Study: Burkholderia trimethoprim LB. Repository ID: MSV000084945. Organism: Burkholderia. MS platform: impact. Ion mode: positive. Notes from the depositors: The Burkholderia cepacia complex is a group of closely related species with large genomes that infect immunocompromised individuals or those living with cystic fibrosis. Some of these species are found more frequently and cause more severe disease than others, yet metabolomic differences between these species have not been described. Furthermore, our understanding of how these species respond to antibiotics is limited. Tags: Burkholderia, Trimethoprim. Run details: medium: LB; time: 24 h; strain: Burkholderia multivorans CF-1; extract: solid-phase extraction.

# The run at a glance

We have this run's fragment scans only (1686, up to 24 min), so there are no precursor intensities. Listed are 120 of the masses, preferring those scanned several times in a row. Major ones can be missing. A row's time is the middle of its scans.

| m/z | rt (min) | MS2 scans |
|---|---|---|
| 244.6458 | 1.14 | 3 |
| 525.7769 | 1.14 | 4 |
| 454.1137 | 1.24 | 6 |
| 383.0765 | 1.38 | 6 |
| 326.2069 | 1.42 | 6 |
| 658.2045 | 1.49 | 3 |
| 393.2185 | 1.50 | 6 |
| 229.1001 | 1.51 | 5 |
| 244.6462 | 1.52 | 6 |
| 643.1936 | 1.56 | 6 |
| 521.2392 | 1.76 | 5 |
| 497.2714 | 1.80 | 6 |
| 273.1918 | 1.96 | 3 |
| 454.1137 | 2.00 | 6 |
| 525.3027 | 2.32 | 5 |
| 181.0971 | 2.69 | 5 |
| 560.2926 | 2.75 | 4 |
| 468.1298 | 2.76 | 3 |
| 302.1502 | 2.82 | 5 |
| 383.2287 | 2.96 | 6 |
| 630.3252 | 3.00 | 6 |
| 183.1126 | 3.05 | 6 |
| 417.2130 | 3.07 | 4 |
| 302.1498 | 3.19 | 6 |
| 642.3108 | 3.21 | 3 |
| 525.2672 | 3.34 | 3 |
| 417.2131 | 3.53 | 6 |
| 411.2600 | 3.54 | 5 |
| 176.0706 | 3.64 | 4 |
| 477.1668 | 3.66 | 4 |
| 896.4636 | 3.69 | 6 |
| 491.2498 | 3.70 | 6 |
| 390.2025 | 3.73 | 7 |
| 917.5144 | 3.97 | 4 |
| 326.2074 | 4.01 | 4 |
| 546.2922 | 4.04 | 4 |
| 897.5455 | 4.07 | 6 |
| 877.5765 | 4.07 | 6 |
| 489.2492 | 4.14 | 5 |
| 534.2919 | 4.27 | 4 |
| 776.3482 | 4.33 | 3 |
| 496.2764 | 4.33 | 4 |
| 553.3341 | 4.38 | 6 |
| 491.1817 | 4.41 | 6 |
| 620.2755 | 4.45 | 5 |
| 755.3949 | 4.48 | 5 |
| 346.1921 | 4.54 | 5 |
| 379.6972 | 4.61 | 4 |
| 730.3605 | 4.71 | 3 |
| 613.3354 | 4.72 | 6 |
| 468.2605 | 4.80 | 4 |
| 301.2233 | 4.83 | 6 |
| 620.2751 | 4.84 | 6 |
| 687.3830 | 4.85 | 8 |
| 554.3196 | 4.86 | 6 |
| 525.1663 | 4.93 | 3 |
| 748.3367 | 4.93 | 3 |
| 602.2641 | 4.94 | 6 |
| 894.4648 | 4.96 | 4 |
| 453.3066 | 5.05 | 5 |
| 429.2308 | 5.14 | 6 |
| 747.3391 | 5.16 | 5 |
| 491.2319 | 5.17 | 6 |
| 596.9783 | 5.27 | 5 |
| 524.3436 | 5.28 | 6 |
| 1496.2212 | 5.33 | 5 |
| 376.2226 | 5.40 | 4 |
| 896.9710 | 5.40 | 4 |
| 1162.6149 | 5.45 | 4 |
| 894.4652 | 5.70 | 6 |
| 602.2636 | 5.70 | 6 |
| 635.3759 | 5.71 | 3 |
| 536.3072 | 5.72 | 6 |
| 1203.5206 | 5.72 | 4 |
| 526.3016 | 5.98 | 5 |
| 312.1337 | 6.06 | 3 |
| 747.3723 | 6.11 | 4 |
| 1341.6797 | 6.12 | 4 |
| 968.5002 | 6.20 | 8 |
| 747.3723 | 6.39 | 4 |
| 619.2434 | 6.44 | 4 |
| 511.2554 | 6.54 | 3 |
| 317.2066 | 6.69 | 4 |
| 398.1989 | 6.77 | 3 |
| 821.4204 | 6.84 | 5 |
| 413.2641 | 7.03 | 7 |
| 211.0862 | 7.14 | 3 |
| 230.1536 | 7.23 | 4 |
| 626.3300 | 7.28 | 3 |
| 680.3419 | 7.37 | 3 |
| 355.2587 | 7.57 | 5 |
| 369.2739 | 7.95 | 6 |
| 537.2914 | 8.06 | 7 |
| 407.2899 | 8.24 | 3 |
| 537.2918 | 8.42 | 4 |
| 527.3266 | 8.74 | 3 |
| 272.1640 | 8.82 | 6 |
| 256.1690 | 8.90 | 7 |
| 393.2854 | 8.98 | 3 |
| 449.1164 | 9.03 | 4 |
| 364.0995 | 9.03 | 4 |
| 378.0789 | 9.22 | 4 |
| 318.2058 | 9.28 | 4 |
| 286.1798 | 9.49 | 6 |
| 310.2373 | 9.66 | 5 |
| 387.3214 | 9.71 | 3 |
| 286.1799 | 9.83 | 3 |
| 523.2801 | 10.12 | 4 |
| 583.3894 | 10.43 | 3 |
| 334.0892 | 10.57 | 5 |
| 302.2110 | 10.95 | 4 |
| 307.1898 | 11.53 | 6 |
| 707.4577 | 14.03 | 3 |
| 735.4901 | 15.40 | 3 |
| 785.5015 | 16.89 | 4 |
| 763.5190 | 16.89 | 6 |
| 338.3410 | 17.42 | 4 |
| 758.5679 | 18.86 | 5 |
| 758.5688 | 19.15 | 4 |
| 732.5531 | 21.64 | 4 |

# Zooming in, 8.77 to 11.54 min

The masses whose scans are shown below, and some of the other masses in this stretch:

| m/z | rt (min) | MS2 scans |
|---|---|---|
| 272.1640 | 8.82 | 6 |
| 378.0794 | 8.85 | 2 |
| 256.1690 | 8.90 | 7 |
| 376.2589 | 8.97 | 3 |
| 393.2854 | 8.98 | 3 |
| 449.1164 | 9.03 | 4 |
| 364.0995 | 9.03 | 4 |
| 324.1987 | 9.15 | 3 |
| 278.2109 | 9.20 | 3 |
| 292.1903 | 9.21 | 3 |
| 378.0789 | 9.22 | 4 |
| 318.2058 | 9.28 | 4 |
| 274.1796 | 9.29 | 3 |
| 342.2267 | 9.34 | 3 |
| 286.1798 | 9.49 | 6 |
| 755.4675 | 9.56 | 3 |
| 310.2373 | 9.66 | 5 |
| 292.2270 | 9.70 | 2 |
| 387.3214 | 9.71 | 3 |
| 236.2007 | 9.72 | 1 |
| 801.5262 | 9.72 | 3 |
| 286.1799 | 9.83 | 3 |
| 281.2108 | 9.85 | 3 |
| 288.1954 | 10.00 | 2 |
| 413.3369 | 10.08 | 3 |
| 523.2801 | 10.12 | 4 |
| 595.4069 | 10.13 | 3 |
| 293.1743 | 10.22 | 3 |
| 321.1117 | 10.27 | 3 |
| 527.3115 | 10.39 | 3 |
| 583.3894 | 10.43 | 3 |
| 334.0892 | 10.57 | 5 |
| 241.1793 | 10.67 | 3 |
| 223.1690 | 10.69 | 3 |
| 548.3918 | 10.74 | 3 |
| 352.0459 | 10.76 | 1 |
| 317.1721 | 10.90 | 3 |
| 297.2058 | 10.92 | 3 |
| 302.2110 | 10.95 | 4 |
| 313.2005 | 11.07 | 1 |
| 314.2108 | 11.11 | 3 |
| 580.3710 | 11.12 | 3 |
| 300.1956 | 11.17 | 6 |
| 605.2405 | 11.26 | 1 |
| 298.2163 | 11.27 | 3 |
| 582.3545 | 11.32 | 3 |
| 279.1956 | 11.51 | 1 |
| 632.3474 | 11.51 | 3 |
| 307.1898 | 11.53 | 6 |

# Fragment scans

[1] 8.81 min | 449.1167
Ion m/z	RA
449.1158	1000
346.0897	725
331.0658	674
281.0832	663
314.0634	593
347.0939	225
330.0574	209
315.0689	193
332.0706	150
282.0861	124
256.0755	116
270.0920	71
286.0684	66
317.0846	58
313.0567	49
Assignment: Ion formula probably C24H21N2O5S+.
Peak assignments:
m/z 256.0755 C18H10NO+ loss of C6H11NO4S
m/z 286.0684 C19H12NS+ loss of C5H9NO5
m/z 314.0634 C20H12NOS+ loss of C4H9NO4
m/z 317.0846 C17H17O4S+ loss of C7H4N2O
m/z 330.0574 C20H12NO2S+ loss of C4H9NO3
m/z 331.0658 C20H13NO2S+•
m/z 346.0897 C21H16NO2S+ loss of C3H5NO3
m/z 449.1158 C24H21N2O5S+ (precursor)

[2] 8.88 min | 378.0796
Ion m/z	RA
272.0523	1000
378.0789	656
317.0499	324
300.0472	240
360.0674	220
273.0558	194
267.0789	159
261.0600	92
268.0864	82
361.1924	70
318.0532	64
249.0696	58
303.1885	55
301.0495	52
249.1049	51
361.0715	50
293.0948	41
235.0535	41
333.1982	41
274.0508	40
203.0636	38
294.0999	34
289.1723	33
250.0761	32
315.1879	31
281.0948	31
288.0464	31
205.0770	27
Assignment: Not annotated.

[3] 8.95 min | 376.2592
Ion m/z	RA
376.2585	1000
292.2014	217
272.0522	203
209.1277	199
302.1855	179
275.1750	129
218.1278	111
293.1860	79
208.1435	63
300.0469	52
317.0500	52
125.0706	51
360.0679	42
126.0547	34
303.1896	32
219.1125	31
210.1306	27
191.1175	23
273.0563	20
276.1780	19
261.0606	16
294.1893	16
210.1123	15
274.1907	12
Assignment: Tentatively CC(C)(C)C(=O)Nc1cc(NC(=O)C(C)(C)C)cc(NC(=O)C(C)(C)C)c1 (C21H33N3O3, [M+H]+). Likely class: Benzene and substituted derivatives.
Possible structures for C21H33N3O3 [M+H]+ (probability):
0.54 CC(C)(C)C(=O)Nc1cc(NC(=O)C(C)(C)C)cc(NC(=O)C(C)(C)C)c1
0.46 not listed
Peak assignments:
m/z 125.0706 C6H9N2O+
m/z 126.0547 C6H8NO2+
m/z 191.1175 C11H15N2O+ loss of C10H19NO2
m/z 208.1435 C11H18N3O+ loss of C10H16O2
m/z 209.1277 C11H17N2O2+ loss of C10H17NO
m/z 210.1123 C11H16NO3+ loss of C10H18N2
m/z 218.1278 C12H16N3O+ loss of C9H18O2
m/z 219.1125 C12H15N2O2+ loss of C9H19NO
m/z 274.1907 C16H24N3O+ loss of C5H10O2
m/z 275.1750 C16H23N2O2+ loss of C5H11NO
m/z 292.2014 C16H26N3O2+ loss of C5H8O
m/z 293.1860 C16H25N2O3+ loss of C5H9N
m/z 302.1855 C17H24N3O2+ loss of C4H10O
m/z 376.2585 C21H34N3O3+ (precursor)

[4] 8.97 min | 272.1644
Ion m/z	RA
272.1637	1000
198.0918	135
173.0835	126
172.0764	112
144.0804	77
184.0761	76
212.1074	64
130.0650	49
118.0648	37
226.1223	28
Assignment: Losses from the precursor: C2H6O to 226.1223. Low-mass fragments fit 144.0804 C10H10N+, 130.0650 C9H8N+, 118.0648 C8H8N+. Often a marker: 130.0650 (indole methylene); isomers are possible.

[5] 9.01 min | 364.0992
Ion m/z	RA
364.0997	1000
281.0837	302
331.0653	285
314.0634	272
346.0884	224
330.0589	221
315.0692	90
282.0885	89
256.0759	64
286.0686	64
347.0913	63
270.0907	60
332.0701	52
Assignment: C21H18NO3S+; most likely C21H17NO3S as [M+H]+. No structure assigned.
Peak assignments:
m/z 256.0759 C18H10NO+ loss of C3H8O2S
m/z 270.0907 C19H12NO+ loss of C2H6O2S
m/z 281.0837 C20H11NO+•
m/z 286.0686 C19H12NS+ loss of C2H6O3
m/z 314.0634 C20H12NOS+
m/z 330.0589 C20H12NO2S+
m/z 331.0653 C20H13NO2S+•
m/z 346.0884 C21H16NO2S+ loss of H2O
m/z 364.0997 C21H18NO3S+ (precursor)

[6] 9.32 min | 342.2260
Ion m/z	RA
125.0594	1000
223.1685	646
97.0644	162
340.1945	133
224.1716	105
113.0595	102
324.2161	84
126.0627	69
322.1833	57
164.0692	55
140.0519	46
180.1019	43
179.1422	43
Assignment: The ion is C18H32NO5+.
Peak assignments:
m/z 97.0644 C6H9O+
m/z 113.0595 C6H9O2+
m/z 125.0594 C7H9O2+
m/z 179.1422 C12H19O+ loss of C6H13NO4
m/z 180.1019 C10H14NO2+ loss of C8H18O3
m/z 223.1685 C14H23O2+ loss of C4H9NO3
m/z 324.2161 C18H30NO4+ loss of H2O

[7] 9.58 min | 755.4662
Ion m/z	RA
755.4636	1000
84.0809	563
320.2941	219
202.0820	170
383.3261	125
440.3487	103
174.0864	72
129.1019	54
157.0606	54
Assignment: Low-mass fragments fit 157.0606 C6H9N2O3+, 129.1019 C6H13N2O+, 84.0809 C5H10N+. Often a marker: 84.0809 (lysine or pipecolate immonium); isomers are possible.

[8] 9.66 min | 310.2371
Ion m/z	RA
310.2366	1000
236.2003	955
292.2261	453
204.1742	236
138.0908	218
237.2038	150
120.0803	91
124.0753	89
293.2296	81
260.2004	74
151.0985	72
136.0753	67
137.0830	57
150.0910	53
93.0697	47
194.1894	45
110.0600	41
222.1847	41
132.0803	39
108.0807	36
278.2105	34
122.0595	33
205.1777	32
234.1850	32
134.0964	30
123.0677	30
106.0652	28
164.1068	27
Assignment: The ion is C18H32NO3+.
Peak assignments:
m/z 93.0697 C7H9+
m/z 110.0600 C6H8NO+
m/z 120.0803 C8H10N+ loss of C10H22O3
m/z 124.0753 C7H10NO+ loss of C11H22O2
m/z 132.0803 C9H10N+
m/z 136.0753 C8H10NO+ loss of C10H22O2
m/z 138.0908 C8H12NO+ loss of C10H20O2
m/z 150.0910 C9H12NO+ loss of C9H20O2
m/z 194.1894 C13H24N+ loss of C5H8O3
m/z 204.1742 C14H22N+ loss of C4H10O3
m/z 222.1847 C14H24NO+ loss of C4H8O2
m/z 236.2003 C15H26NO+ loss of C3H6O2
m/z 260.2004 C17H26NO+
m/z 292.2261 C18H30NO2+ loss of H2O
m/z 310.2366 C18H32NO3+ (precursor)

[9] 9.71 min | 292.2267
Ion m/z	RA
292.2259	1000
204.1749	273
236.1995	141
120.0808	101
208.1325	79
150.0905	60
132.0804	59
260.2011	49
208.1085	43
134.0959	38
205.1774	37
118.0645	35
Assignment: The ion is C18H30NO2+.
Peak assignments:
m/z 118.0645 C8H8N+ loss of C10H22O2
m/z 120.0808 C8H10N+ loss of C10H20O2
m/z 132.0804 C9H10N+ loss of C9H20O2
m/z 134.0959 C9H12N+ loss of C9H18O2
m/z 150.0905 C9H12NO+ loss of C9H18O
m/z 204.1749 C14H22N+ loss of C4H8O2
m/z 208.1325 C12H18NO2+ loss of C6H12
m/z 260.2011 C17H26NO+ loss of CH4O
m/z 292.2259 C18H30NO2+ (precursor)

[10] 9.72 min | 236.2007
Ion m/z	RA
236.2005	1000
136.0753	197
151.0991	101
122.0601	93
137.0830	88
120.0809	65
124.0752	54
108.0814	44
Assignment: The ion is C15H26NO+.
Peak assignments:
m/z 108.0814 C7H10N+ loss of C8H16O
m/z 120.0809 C8H10N+ loss of C7H16O
m/z 122.0601 C7H8NO+ loss of C8H18
m/z 124.0752 C7H10NO+ loss of C8H16
m/z 136.0753 C8H10NO+ loss of C7H16
m/z 137.0830 C8H11NO+•
m/z 151.0991 C9H13NO+•
m/z 236.2005 C15H26NO+ (precursor)

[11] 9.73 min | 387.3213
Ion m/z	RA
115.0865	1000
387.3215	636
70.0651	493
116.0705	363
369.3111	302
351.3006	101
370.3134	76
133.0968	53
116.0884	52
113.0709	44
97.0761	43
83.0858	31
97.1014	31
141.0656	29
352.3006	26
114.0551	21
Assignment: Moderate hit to 3-hydroxyhexadecanoyl ornithine, CCCCCCCCCCCCCC(O)CC(=O)NC(CCCN)C(=O)O; C21H42N2O4 as [M+H]+. The formula is firmer than the structure. Ambiguous: (3-hydroxypentadecanoyl)lysine fits too.
Peak assignments:
m/z 70.0651 C4H8N+
m/z 83.0858 C6H11+
m/z 97.1014 C7H13+
m/z 113.0709 C5H9N2O+
m/z 114.0551 C5H8NO2+
m/z 115.0865 C5H11N2O+
m/z 116.0705 C5H10NO2+
m/z 133.0968 C5H13N2O2+
m/z 351.3006 C21H39N2O2+ loss of 2 H2O
m/z 369.3111 C21H41N2O3+ loss of H2O
m/z 387.3215 C21H43N2O4+ (precursor)

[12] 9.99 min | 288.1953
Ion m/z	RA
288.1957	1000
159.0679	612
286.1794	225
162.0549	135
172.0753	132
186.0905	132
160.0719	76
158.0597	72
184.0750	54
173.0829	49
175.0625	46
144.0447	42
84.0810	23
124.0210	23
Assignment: The ion is C18H26NO2+. Likely class: Quinolines and derivatives.
Peak assignments:
m/z 144.0447 C9H6NO+ loss of C9H20O
m/z 158.0597 C10H8NO+ loss of C8H18O
m/z 159.0679 C10H9NO+•
m/z 162.0549 C9H8NO2+ loss of C9H18
m/z 172.0753 C11H10NO+ loss of C7H16O
m/z 186.0905 C12H12NO+ loss of C6H14O
m/z 288.1957 C18H26NO2+ (precursor)

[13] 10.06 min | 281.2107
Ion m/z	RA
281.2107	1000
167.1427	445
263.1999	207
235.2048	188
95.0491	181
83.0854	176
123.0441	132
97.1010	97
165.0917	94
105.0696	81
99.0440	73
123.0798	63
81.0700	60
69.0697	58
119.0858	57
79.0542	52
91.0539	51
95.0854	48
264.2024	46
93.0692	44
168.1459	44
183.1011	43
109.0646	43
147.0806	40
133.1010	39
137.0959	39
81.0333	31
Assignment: The ion is C17H29O3+.
Peak assignments:
m/z 69.0697 C5H9+
m/z 79.0542 C6H7+
m/z 81.0333 C5H5O+
m/z 81.0700 C6H9+
m/z 83.0854 C6H11+ loss of C11H18O3
m/z 91.0539 C7H7+ loss of C10H22O3
m/z 93.0692 C7H9+ loss of C10H20O3
m/z 95.0491 C6H7O+ loss of C11H22O2
m/z 95.0854 C7H11+ loss of C10H18O3
m/z 97.1010 C7H13+ loss of C10H16O3
m/z 99.0440 C5H7O2+ loss of C12H22O
m/z 105.0696 C8H9+ loss of C9H20O3
m/z 109.0646 C7H9O+ loss of C10H20O2
m/z 119.0858 C9H11+ loss of C8H18O3
m/z 123.0441 C7H7O2+ loss of C10H22O
m/z 123.0798 C8H11O+ loss of C9H18O2
m/z 133.1010 C10H13+ loss of C7H16O3
m/z 137.0959 C9H13O+ loss of C8H16O2
m/z 147.0806 C10H11O+
m/z 165.0917 C10H13O2+ loss of C7H16O
m/z 167.1427 C11H19O+ loss of C6H10O2
m/z 183.1011 C10H15O3+ loss of C7H14
m/z 235.2048 C16H27O+ loss of CH2O2
m/z 263.1999 C17H27O2+ loss of H2O
m/z 281.2107 C17H29O3+ (precursor)

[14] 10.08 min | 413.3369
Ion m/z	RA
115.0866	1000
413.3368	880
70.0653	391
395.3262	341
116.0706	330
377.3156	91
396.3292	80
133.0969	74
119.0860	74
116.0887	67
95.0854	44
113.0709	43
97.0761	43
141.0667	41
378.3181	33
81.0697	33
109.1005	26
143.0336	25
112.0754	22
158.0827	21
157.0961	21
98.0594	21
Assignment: C23H45N2O4+; most likely C23H44N2O4 as [M+H]+. No structure assigned. Likely class: Carboxylic acids and derivatives.
Peak assignments:
m/z 70.0653 C4H8N+
m/z 95.0854 C7H11+
m/z 97.0761 C5H9N2+
m/z 113.0709 C5H9N2O+
m/z 115.0866 C5H11N2O+
m/z 116.0706 C5H10NO2+
m/z 119.0860 C9H11+
m/z 133.0969 C5H13N2O2+
m/z 141.0667 C6H9N2O2+
m/z 377.3156 C23H41N2O2+ loss of 2 H2O
m/z 395.3262 C23H43N2O3+ loss of H2O
m/z 413.3368 C23H45N2O4+ (precursor)

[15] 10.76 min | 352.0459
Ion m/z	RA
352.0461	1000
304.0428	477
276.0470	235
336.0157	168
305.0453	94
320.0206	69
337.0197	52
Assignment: Losses from the precursor: CH4O to 320.0206, CH4S to 304.0428. Ranked ion formulas (unconfirmed): C19H14NO2S2+, score 0.76. The first would be C19H13NO2S2 as [M+H]+. If C19H14NO2S2+: assigned product ions: 336.0157 C18H10NO2S2+, 320.0206 C18H10NOS2+, 304.0428 C18H10NO2S+, 276.0470 C17H10NOS+.

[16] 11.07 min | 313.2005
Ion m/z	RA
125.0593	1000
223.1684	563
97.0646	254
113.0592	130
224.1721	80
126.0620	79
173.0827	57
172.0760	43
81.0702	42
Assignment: C17H29O5+; most likely C17H28O5 as [M+H]+. No structure assigned.
Peak assignments:
m/z 81.0702 C6H9+
m/z 97.0646 C6H9O+
m/z 113.0592 C6H9O2+
m/z 125.0593 C7H9O2+ loss of C10H20O3
m/z 223.1684 C14H23O2+ loss of C3H6O3

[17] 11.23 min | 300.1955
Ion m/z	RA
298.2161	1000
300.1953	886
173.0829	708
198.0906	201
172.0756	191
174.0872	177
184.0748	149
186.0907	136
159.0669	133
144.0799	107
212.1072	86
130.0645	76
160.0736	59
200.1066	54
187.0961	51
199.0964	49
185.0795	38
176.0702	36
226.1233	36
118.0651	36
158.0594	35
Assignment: C19H26NO2+; most likely C19H25NO2 as [M+H]+. No structure assigned. Likely class: Quinolines and derivatives.
Possible structures for C19H25NO2 [M+H]+ (probability):
0.30 1-hydroxy-3-methyl-2-[(E)-non-2-enyl]quinolin-4-one, CCCCCCC=CCc1c(C)c(=O)c2ccccc2n1O
0.70 not listed
Peak assignments:
m/z 130.0645 C9H8N+ loss of C10H18O2
m/z 144.0799 C10H10N+ loss of C9H16O2
m/z 159.0669 C10H9NO+•
m/z 172.0756 C11H10NO+ loss of C8H16O
m/z 173.0829 C11H11NO+•
m/z 184.0748 C12H10NO+ loss of C7H16O
m/z 186.0907 C12H12NO+ loss of C7H14O
m/z 198.0906 C13H12NO+ loss of C6H14O
m/z 200.1066 C13H14NO+ loss of C6H12O
m/z 212.1072 C14H14NO+ loss of C5H12O
m/z 300.1953 C19H26NO2+ (precursor)

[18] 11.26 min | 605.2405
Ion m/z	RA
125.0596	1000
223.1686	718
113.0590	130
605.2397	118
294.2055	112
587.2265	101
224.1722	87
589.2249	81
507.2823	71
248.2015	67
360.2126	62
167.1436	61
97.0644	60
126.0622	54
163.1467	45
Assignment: Low-mass fragments fit 167.1436 C11H19O+, 125.0596 C7H9O2+.

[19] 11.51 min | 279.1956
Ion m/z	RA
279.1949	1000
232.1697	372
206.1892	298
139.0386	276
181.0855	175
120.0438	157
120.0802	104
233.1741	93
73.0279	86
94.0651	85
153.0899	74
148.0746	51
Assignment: Low-mass fragments fit 139.0386 C7H7O3+, 73.0279 C3H5O2+.

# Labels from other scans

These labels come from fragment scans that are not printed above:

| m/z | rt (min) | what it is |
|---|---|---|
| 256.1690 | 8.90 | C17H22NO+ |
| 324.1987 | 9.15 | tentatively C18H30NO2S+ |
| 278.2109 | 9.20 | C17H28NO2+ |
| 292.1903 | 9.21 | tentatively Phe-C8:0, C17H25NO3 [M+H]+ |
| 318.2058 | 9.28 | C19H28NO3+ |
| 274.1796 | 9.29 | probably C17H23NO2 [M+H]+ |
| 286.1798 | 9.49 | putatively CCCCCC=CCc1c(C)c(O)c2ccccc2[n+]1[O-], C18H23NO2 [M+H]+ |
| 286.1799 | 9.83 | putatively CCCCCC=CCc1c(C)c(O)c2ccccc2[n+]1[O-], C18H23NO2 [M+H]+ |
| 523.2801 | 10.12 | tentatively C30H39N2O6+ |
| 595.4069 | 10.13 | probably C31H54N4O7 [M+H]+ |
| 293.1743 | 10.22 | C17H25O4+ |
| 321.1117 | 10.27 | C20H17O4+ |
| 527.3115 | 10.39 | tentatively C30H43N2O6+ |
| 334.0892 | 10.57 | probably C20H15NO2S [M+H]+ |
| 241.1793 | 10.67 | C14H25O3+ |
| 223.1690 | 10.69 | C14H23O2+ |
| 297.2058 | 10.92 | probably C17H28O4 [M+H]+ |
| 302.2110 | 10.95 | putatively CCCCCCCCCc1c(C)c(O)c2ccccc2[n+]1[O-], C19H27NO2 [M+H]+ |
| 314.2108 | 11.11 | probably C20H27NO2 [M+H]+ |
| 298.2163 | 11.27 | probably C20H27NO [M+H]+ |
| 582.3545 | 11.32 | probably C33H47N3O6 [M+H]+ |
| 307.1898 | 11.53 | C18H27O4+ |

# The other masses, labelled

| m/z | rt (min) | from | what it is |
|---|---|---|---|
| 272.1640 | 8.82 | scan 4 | unassigned |
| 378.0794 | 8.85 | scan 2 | unassigned |
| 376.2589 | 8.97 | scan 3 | tentatively CC(C)(C)C(=O)Nc1cc(NC(=O)C(C)(C)C)cc(NC(=O)C(C)(C)C)c1, C21H33N3O3 [M+H]+, usually a lab contaminant |
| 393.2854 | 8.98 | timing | probably [M+NH4]+ of the molecule that gives 376.2589 (C21H33N3O3), usually a lab contaminant |
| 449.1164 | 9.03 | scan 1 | tentatively C24H21N2O5S+ |
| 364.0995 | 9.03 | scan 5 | probably C21H17NO3S [M+H]+ |
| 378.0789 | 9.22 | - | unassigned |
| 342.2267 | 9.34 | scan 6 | C18H32NO5+ |
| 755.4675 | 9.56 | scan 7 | unassigned |
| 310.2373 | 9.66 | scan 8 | C18H32NO3+ |
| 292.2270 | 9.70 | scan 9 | C18H30NO2+ |
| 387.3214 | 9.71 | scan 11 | tentatively 3-hydroxyhexadecanoyl ornithine or an isomer, C21H42N2O4 [M+H]+ |
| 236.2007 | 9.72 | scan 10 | C15H26NO+ |
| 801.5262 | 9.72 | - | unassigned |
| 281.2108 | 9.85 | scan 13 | C17H29O3+ |
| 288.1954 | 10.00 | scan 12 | C18H26NO2+ |
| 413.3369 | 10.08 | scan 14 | probably C23H44N2O4 [M+H]+ |
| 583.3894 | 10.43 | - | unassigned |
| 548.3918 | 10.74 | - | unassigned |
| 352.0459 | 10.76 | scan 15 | unassigned |
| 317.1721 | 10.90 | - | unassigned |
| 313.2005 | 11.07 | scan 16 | probably C17H28O5 [M+H]+ |
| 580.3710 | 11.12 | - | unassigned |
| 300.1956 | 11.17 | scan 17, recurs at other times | probably C19H25NO2 [M+H]+ (perhaps background, or a peak's tail) |
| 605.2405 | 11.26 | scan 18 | unassigned |
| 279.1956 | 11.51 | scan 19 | unassigned |
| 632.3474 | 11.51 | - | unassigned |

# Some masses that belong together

- At 8.97 min, 2 masses probably come from one molecule, tentatively CC(C)(C)C(=O)Nc1cc(NC(=O)C(C)(C)C)cc(NC(=O)C(C)(C)C)c1 (C21H33N3O3), usually a lab contaminant: 376.2589 [M+H]+ and 393.2854 [M+NH4]+.